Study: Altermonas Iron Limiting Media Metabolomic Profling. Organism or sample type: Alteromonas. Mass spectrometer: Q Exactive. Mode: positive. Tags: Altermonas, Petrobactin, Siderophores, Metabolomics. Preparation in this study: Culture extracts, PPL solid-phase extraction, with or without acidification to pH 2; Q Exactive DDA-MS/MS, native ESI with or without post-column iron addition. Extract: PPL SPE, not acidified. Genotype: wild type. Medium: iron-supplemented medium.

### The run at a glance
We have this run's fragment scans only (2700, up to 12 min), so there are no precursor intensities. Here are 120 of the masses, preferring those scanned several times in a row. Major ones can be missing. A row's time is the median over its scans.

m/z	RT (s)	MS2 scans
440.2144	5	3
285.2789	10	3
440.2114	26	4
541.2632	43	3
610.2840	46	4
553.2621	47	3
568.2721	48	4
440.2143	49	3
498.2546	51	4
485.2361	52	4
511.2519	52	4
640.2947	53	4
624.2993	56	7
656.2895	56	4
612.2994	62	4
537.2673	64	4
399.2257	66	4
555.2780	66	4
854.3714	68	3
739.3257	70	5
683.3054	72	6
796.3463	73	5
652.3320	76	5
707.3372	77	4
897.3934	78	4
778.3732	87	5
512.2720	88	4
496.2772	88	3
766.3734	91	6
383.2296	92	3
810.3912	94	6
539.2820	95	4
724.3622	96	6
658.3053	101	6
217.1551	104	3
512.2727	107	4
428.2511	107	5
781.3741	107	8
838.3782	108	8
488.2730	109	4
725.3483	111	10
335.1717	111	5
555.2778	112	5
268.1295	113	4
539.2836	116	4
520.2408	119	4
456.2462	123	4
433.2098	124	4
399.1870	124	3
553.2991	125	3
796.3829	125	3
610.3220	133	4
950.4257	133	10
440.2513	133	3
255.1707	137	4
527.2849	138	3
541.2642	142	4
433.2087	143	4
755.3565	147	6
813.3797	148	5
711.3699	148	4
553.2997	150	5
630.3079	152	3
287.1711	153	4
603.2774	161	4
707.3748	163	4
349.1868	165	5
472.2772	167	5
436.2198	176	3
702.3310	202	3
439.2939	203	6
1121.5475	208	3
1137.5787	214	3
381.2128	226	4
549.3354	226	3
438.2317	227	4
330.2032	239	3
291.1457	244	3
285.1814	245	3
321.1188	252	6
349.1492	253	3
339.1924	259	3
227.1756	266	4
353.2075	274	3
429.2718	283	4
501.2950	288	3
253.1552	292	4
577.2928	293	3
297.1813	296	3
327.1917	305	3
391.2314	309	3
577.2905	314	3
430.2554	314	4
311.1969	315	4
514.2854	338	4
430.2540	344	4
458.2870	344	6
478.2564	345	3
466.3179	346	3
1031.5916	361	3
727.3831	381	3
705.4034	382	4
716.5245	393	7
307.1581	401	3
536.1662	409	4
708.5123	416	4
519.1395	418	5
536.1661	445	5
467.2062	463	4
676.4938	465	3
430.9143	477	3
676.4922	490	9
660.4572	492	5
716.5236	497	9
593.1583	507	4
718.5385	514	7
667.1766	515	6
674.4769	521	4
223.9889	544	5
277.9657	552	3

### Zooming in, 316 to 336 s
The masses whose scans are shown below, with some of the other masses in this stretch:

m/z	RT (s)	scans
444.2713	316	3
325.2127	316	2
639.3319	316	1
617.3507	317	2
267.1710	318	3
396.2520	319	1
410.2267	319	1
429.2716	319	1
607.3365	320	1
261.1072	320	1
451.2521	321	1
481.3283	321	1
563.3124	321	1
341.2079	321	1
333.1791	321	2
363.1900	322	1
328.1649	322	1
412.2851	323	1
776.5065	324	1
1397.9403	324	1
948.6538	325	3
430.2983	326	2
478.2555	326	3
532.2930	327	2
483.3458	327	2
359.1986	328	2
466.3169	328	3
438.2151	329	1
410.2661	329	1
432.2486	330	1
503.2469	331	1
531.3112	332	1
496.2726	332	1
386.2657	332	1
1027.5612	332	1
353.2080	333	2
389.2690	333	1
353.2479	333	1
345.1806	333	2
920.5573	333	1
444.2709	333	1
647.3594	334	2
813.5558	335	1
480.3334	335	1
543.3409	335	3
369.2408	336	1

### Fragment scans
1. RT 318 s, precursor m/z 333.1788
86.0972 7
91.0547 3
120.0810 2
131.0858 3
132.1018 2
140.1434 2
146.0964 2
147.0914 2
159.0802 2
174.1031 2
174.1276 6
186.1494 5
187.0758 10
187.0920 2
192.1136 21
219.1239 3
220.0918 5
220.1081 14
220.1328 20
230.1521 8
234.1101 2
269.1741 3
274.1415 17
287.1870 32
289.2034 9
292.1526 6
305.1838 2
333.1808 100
Ion formula C16H26N2NaO4+; adduct and structure open. This ion alone may not settle the call. Confidence 0.96.
Peak formulas, by exact mass:
- 333.1808 precursor
- 305.1838 C15H26N2NaO3+ (loss of CO)
- 292.1526 C14H23NNaO4+ (loss of C2H3N)
- 274.1415 C14H21NNaO3+ (loss of C2H5NO)
- 234.1101 C11H17NNaO3+ (loss of C5H9NO)
- 230.1521 C13H21NNaO+
- 220.1328 C13H18NO2+
- 186.1494 C10H20NO2+
- 174.1276 C12H16N+
- 159.0802 C11H11O+
- 147.0914 C9H11N2+
- 146.0964 C10H12N+
- 140.1434 C9H18N+
- 132.1018 C6H14NO2+
- 131.0858 C10H11+
- 120.0810 C8H10N+
- 91.0547 C7H7+
- 86.0972 C5H12N+

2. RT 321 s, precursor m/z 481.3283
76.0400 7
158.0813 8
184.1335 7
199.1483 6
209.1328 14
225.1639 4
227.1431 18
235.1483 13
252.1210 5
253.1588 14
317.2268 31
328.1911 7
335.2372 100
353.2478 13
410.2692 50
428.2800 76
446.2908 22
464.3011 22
[M+NH4]+ of C26H41NO6; best candidate, uncertain: 7-oxo-glycodeoxycholate, CC(CCC(=O)NCC(=O)O)C1CCC2C3C(=O)CC4CC(O)CCC4(C)C3CC(O)C12C. Confidence 0.60. Class: Steroids and steroid derivatives.
Chance of each structure for C26H41NO6 [M+NH4]+:
- 7-oxo-glycodeoxycholate, CC(CCC(=O)NCC(=O)O)C1CCC2C3C(=O)CC4CC(O)CCC4(C)C3CC(O)C12C, p=0.60
- none of these, p=0.40
Peak formulas, by exact mass:
- 464.3011 C26H42NO6+ (loss of NH3)
- 446.2908 C26H40NO5+ (loss of H2O + NH3)
- 428.2800 C26H38NO4+ (loss of 2 H2O + NH3)
- 410.2692 C26H36NO3+
- 353.2478 C24H33O2+
- 335.2372 C24H31O+
- 317.2268 C24H29+
- 253.1588 C18H21O+
- 235.1483 C18H19+
- 227.1431 C16H19O+
- 225.1639 C17H21+
- 209.1328 C16H17+
- 199.1483 C15H19+
- 184.1335 C10H18NO2+
- 158.0813 C7H12NO3+
- 76.0400 C2H6NO2+

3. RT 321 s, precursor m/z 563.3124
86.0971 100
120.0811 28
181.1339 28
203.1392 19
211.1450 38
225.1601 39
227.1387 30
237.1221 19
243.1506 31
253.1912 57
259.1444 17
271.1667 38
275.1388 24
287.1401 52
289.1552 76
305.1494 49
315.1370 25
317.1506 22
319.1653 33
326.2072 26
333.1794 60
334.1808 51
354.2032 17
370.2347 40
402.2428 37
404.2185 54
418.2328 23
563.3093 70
Small ions: 120.0811 C8H10N+, 86.0971 C5H12N+. Often a marker: 120.0811 (phenylalanine immonium), 86.0971 (leucine or isoleucine immonium); isomers are possible. Formula: undetermined. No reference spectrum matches.

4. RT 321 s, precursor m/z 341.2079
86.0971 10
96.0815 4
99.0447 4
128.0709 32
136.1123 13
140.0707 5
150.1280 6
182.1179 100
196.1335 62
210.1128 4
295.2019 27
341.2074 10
Likely formula C17H28N2O5 ([M+H]+, ion C17H29N2O5+). Confidence 0.85.
Peak formulas, by exact mass:
- 341.2074 precursor
- 295.2019 C16H27N2O3+ (loss of CH2O2)
- 210.1128 C11H16NO3+
- 196.1335 C11H18NO2+
- 182.1179 C10H16NO2+
- 150.1280 C10H16N+
- 140.0707 C7H10NO2+
- 136.1123 C9H14N+
- 128.0709 C6H10NO2+
- 99.0447 C5H7O2+
- 96.0815 C6H10N+
- 86.0971 C5H12N+

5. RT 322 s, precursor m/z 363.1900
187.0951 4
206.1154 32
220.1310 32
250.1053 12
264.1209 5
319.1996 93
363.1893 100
Comes out with scan 4, and the two masses fit one molecule, C17H28N2O5, as [M+H]+ there and [M+Na]+ here. The ion is then C17H28N2NaO5+.
Chance of each structure for C17H28N2O5 [M+Na]+:
- Perindoprilat, CCCC(NC(C)C(=O)N1C(C(=O)O)CC2CCCCC21)C(=O)O, p=0.47
- none of these, p=0.53
Peak formulas, by exact mass:
- 363.1893 precursor
- 319.1996 C16H28N2NaO3+ (loss of CO2)
- 264.1209 C12H19NNaO4+ (loss of C5H9NO)
- 250.1053 C11H17NNaO4+
- 220.1310 C11H19NNaO2+
- 206.1154 C10H17NNaO2+
- 187.0951 C7H16NaO4+

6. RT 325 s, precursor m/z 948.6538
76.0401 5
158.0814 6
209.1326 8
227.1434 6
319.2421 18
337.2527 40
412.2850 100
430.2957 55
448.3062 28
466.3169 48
[2M+NH4]+ of C26H43NO6; best candidate, uncertain: glycocholic acid, CC(CCC(=O)NCC(=O)O)C1CCC2C3C(O)CC4CC(O)CCC4(C)C3CC(O)C12C. This ion alone may not settle the call. Confidence 0.68.
Peak formulas, by exact mass:
- 466.3169 C26H44NO6+
- 448.3062 C26H42NO5+
- 430.2957 C26H40NO4+
- 412.2850 C26H38NO3+
- 337.2527 C24H33O+
- 319.2421 C24H31+
- 227.1434 C16H19O+
- 209.1326 C16H17+
- 158.0814 C7H12NO3+
- 76.0401 C2H6NO2+

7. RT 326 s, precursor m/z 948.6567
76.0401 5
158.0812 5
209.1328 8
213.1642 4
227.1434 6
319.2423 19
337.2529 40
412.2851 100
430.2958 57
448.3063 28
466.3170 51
[2M+NH4]+ of C26H43NO6; best candidate, uncertain: glycocholic acid, CC(CCC(=O)NCC(=O)O)C1CCC2C3C(O)CC4CC(O)CCC4(C)C3CC(O)C12C. This ion alone may not settle the call. Confidence 0.64.
Peak formulas, by exact mass:
- 466.3170 C26H44NO6+
- 448.3063 C26H42NO5+
- 430.2958 C26H40NO4+
- 412.2851 C26H38NO3+
- 337.2529 C24H33O+
- 319.2423 C24H31+
- 227.1434 C16H19O+
- 213.1642 C16H21+
- 209.1328 C16H17+
- 158.0812 C7H12NO3+
- 76.0401 C2H6NO2+

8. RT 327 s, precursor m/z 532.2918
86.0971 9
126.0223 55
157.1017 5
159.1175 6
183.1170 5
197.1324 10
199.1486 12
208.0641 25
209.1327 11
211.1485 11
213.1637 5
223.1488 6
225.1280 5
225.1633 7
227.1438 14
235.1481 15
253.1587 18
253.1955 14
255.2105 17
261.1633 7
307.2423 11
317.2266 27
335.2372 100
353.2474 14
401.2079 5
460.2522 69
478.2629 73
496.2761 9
Ion formula C26H46NO8S+; adduct and structure open. Confidence 1.00.
Peak formulas, by exact mass:
- 496.2761 C26H42NO6S+ (loss of 2 H2O)
- 478.2629 C26H40NO5S+ (loss of 3 H2O)
- 460.2522 C26H38NO4S+
- 353.2474 C24H33O2+
- 335.2372 C24H31O+
- 317.2266 C24H29+
- 307.2423 C23H31+
- 261.1633 C20H21+
- 255.2105 C19H27+
- 253.1955 C19H25+
- 253.1587 C18H21O+
- 235.1481 C18H19+
- 227.1438 C16H19O+
- 225.1633 C17H21+
- 225.1280 C16H17O+
- 223.1488 C17H19+
- 213.1637 C16H21+
- 211.1485 C16H19+
- 209.1327 C16H17+
- 208.0641 C7H14NO4S+
- 199.1486 C15H19+
- 197.1324 C15H17+
- 183.1170 C14H15+
- 159.1175 C12H15+
- 157.1017 C12H13+
- 126.0223 C2H8NO3S+
- 86.0971 C5H12N+

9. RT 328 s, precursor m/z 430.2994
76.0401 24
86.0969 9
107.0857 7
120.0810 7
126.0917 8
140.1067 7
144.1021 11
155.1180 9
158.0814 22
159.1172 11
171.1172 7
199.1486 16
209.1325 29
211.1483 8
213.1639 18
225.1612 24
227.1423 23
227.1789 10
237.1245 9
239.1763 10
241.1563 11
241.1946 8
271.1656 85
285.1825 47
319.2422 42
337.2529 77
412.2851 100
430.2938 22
Small ions: 171.1172 C13H15+, 159.1172 C12H15+, 158.0814 C7H12NO3+, 144.1021 C7H14NO2+, 126.0917 C7H12NO+, 120.0810 C8H10N+, 107.0857 C8H11+, 86.0969 C5H12N+, 76.0401 C2H6NO2+. Formula: undetermined. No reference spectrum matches.

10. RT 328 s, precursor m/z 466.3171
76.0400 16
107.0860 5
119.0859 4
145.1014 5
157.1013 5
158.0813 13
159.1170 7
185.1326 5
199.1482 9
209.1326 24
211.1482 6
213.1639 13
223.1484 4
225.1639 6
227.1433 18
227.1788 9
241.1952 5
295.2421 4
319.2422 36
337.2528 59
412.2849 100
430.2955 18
Appears at about the same time as scan 6, and together they fit one molecule, C26H43NO6, as [2M+NH4]+ there and [M+H]+ here. glycocholic acid, C26H43NO6, [M+H]+, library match (level 2). SMILES CC(CCC(=O)NCC(=O)O)C1CCC2C3C(O)CC4CC(O)CCC4(C)C3CC(O)C12C.
Peak formulas, by exact mass:
- 430.2955 C26H40NO4+ (loss of 2 H2O)
- 412.2849 C26H38NO3+ (loss of 3 H2O)
- 337.2528 C24H33O+
- 319.2422 C24H31+
- 241.1952 C18H25+
- 227.1788 C17H23+
- 227.1433 C16H19O+
- 225.1639 C17H21+
- 223.1484 C17H19+
- 213.1639 C16H21+
- 211.1482 C16H19+
- 209.1326 C16H17+
- 199.1482 C15H19+
- 185.1326 C14H17+
- 159.1170 C12H15+
- 158.0813 C7H12NO3+ (*C(C)CCC(=O)NCC(=O)O)
- 157.1013 C12H13+
- 145.1014 C11H13+
- 119.0859 C9H11+
- 107.0860 C8H11+
- 76.0400 C2H6NO2+

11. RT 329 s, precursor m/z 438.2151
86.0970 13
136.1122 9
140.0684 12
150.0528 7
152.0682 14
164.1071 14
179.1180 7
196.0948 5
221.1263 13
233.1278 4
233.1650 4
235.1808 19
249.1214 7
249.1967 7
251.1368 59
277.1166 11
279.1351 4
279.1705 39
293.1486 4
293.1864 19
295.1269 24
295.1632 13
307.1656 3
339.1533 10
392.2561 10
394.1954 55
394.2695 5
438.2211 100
Small ions: 136.1122 C9H14N+, 86.0970 C5H12N+. Often a marker: 86.0970 (leucine or isoleucine immonium); isomers are possible. Formula: undetermined. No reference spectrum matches.

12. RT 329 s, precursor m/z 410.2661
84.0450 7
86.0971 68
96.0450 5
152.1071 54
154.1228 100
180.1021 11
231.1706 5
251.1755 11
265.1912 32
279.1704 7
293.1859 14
Likely formula C21H35N3O5 ([M+H]+, ion C21H36N3O5+). This ion alone may not settle the call. Confidence 0.92.
Peak formulas, by exact mass:
- 293.1859 C16H25N2O3+
- 279.1704 C15H23N2O3+
- 265.1912 C15H25N2O2+
- 251.1755 C14H23N2O2+
- 231.1706 C11H23N2O3+
- 180.1021 C10H14NO2+
- 154.1228 C9H16NO+
- 152.1071 C9H14NO+
- 96.0450 C5H6NO+
- 86.0971 C5H12N+
- 84.0450 C4H6NO+

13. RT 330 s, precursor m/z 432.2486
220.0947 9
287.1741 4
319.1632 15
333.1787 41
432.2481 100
Comes out with scan 12, and the two masses fit one molecule, C21H35N3O5, as [M+H]+ there and [M+Na]+ here. So this ion is probably C21H35N3NaO5+.
Peak formulas, by exact mass:
- 432.2481 precursor
- 333.1787 C16H26N2NaO4+ (loss of C5H9NO)
- 319.1632 C15H24N2NaO4+
- 287.1741 C15H24N2NaO2+
- 220.0947 C10H15NNaO3+

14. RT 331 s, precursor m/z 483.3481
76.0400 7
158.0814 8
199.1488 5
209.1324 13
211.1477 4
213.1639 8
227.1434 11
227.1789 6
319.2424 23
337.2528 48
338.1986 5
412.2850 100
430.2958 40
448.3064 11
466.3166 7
Small ions: 158.0814 C7H12NO3+, 76.0400 C2H6NO2+. Formula: undetermined. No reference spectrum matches.

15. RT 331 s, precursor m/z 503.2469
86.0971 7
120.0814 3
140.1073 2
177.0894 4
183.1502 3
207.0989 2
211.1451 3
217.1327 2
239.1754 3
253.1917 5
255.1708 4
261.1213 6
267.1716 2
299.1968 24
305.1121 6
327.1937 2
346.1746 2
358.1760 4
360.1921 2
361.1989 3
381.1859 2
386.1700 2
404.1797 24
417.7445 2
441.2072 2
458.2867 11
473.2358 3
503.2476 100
Likely formula C23H36N4O7 ([M+Na]+, ion C23H36N4NaO7+). This ion alone may not settle the call. Confidence 0.78.
Peak formulas, by exact mass:
- 503.2476 precursor
- 473.2358 C22H34N4NaO6+ (loss of CH2O)
- 404.1797 C18H27N3NaO6+ (loss of C5H9NO)
- 346.1746 C16H25N3NaO4+
- 299.1968 C15H27N2O4+
- 261.1213 C12H18N2NaO3+
- 255.1708 C13H23N2O3+
- 253.1917 C14H25N2O2+
- 239.1754 C13H23N2O2+
- 183.1502 C10H19N2O+
- 177.0894 C9H14NaO2+
- 140.1073 C8H14NO+
- 120.0814 C8H10N+
- 86.0971 C5H12N+

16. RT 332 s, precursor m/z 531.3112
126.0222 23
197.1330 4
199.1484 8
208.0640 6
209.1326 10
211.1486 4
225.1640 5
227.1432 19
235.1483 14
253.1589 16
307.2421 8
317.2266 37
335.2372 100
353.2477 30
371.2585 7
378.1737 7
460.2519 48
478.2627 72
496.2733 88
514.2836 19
Likely formula C26H43NO7S ([M+NH4]+, ion C26H47N2O7S+). Confidence 0.98. Class: Steroids and steroid derivatives.
Chance of each structure for C26H43NO7S [M+NH4]+:
- 7-oxo-taurodeoxycholate, CC(CCC(=O)NCCS(=O)(=O)O)C1CCC2C3C(=O)CC4CC(O)CCC4(C)C3CC(O)C12C, p=0.44
- none of these, p=0.56
Peak formulas, by exact mass:
- 514.2836 C26H44NO7S+ (loss of NH3)
- 496.2733 C26H42NO6S+ (loss of H2O + NH3)
- 478.2627 C26H40NO5S+ (loss of 2 H2O + NH3)
- 460.2519 C26H38NO4S+
- 371.2585 C24H35O3+
- 227.1432 C16H19O+
- 225.1640 C17H21+
- 211.1486 C16H19+
- 208.0640 C7H14NO4S+
- 199.1484 C15H19+
- 197.1330 C15H17+
- 126.0222 C2H8NO3S+

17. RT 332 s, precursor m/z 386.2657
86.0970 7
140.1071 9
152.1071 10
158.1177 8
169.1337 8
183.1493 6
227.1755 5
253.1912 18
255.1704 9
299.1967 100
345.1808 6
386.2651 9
Ion formula probably C19H36N3O5+. Confidence 0.77.
Peak formulas, by exact mass:
- 386.2651 precursor
- 299.1967 C15H27N2O4+ (loss of C4H9NO)
- 255.1704 C13H23N2O3+
- 253.1912 C14H25N2O2+
- 227.1755 C12H23N2O2+
- 183.1493 C10H19N2O+
- 169.1337 C9H17N2O+
- 158.1177 C8H16NO2+
- 152.1071 C9H14NO+
- 140.1071 C8H14NO+
- 86.0970 C5H12N+

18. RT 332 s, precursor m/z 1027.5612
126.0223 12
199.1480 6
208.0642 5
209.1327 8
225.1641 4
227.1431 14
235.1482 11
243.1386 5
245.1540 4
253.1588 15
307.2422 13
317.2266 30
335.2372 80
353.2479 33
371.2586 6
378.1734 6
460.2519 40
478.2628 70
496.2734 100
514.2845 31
Comes out with scan 16, and together they fit one molecule, C26H43NO7S, as [M+NH4]+ there and [2M+H]+ here. So this ion is probably C52H87N2O14S2+.
Peak formulas, by exact mass:
- 460.2519 C26H38NO4S+
- 378.1734 C20H28NO4S+
- 371.2586 C24H35O3+
- 245.1540 C16H21O2+
- 243.1386 C16H19O2+
- 227.1431 C16H19O+
- 225.1641 C17H21+
- 208.0642 C7H14NO4S+
- 199.1480 C15H19+
- 126.0223 C2H8NO3S+

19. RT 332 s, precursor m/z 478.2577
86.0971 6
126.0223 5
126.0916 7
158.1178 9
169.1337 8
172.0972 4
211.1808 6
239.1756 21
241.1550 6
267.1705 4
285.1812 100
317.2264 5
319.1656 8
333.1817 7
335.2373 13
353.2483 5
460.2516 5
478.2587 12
Likely formula C24H35N3O7 ([M+H]+, ion C24H36N3O7+). A better scan would help confirm this. Confidence 0.83.
Peak formulas, by exact mass:
- 478.2587 precursor
- 335.2373 C22H29N3+•
- 333.1817 C18H25N2O4+
- 319.1656 C17H23N2O4+
- 285.1812 C14H25N2O4+
- 267.1705 C14H23N2O3+
- 241.1550 C12H21N2O3+
- 239.1756 C13H23N2O2+
- 211.1808 C12H23N2O+
- 172.0972 C8H14NO3+
- 169.1337 C9H17N2O+
- 158.1178 C8H16NO2+
- 126.0916 C7H12NO+
- 86.0971 C5H12N+

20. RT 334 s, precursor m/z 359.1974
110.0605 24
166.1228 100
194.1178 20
Candidate ion formulas, none certain: C20H27N2O4+, score 0.89. The first would be C20H26N2O4 as [M+H]+. If C20H27N2O4+: fragments: 194.1178 C11H16NO2+, 166.1228 C10H16NO+, 110.0605 C6H8NO+. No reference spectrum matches.

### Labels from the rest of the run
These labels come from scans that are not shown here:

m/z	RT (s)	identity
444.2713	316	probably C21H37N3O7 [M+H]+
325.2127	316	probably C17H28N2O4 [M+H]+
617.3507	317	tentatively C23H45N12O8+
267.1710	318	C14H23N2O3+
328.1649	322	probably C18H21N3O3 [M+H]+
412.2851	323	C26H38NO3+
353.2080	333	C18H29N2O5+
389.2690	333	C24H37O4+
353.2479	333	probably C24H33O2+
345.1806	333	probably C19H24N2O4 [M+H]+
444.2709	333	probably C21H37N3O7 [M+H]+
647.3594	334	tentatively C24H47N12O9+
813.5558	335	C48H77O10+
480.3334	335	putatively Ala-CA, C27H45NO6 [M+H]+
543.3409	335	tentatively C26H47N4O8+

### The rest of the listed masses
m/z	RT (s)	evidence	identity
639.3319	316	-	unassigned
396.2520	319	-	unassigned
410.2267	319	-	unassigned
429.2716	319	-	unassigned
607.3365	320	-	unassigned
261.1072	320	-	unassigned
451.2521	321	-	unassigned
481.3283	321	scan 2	tentatively 7-oxo-glycodeoxycholate, C26H41NO6 [M+NH4]+
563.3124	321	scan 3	unassigned
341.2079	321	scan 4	probably C17H28N2O5 [M+H]+
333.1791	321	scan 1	probably C16H26N2NaO4+
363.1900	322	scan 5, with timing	probably [M+Na]+ of the molecule that gives 341.2079 (C17H28N2O5)
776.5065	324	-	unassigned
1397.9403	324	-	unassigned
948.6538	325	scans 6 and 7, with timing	probably [2M+NH4]+ of the molecule that gives 466.3169 (putatively glycocholic acid)
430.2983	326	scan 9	unassigned
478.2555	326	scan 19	probably C24H35N3O7 [M+H]+
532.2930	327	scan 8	C26H46NO8S+
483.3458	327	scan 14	unassigned
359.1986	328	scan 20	unassigned
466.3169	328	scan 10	putatively glycocholic acid, C26H43NO6 [M+H]+
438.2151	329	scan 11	unassigned
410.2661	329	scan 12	probably C21H35N3O5 [M+H]+
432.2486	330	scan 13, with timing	probably [M+Na]+ of the molecule that gives 410.2661 (C21H35N3O5)
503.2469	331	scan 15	probably C23H36N4O7 [M+Na]+
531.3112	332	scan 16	probably C26H43NO7S [M+NH4]+
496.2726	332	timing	probably [M+H-H2O]+ of the molecule that gives 531.3112 (C26H43NO7S)
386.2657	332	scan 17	tentatively C19H36N3O5+
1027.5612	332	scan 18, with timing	probably [2M+H]+ of the molecule that gives 531.3112 (C26H43NO7S)
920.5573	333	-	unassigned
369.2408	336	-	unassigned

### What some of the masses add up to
- At 321 s, 2 masses probably come from one molecule, C17H28N2O5: 341.2079 [M+H]+ and 363.1900 [M+Na]+.
- At 328 s, 2 masses probably come from one molecule, putatively glycocholic acid (C26H43NO6): 466.3169 [M+H]+ and 948.6538 [2M+NH4]+.
- At 329 s, 2 masses probably come from one molecule, C21H35N3O5: 410.2661 [M+H]+ and 432.2486 [M+Na]+.
- At 332 s, 3 masses probably come from one molecule, C26H43NO7S: 531.3112 [M+NH4]+, 496.2726 [M+H-H2O]+ and 1027.5612 [2M+H]+.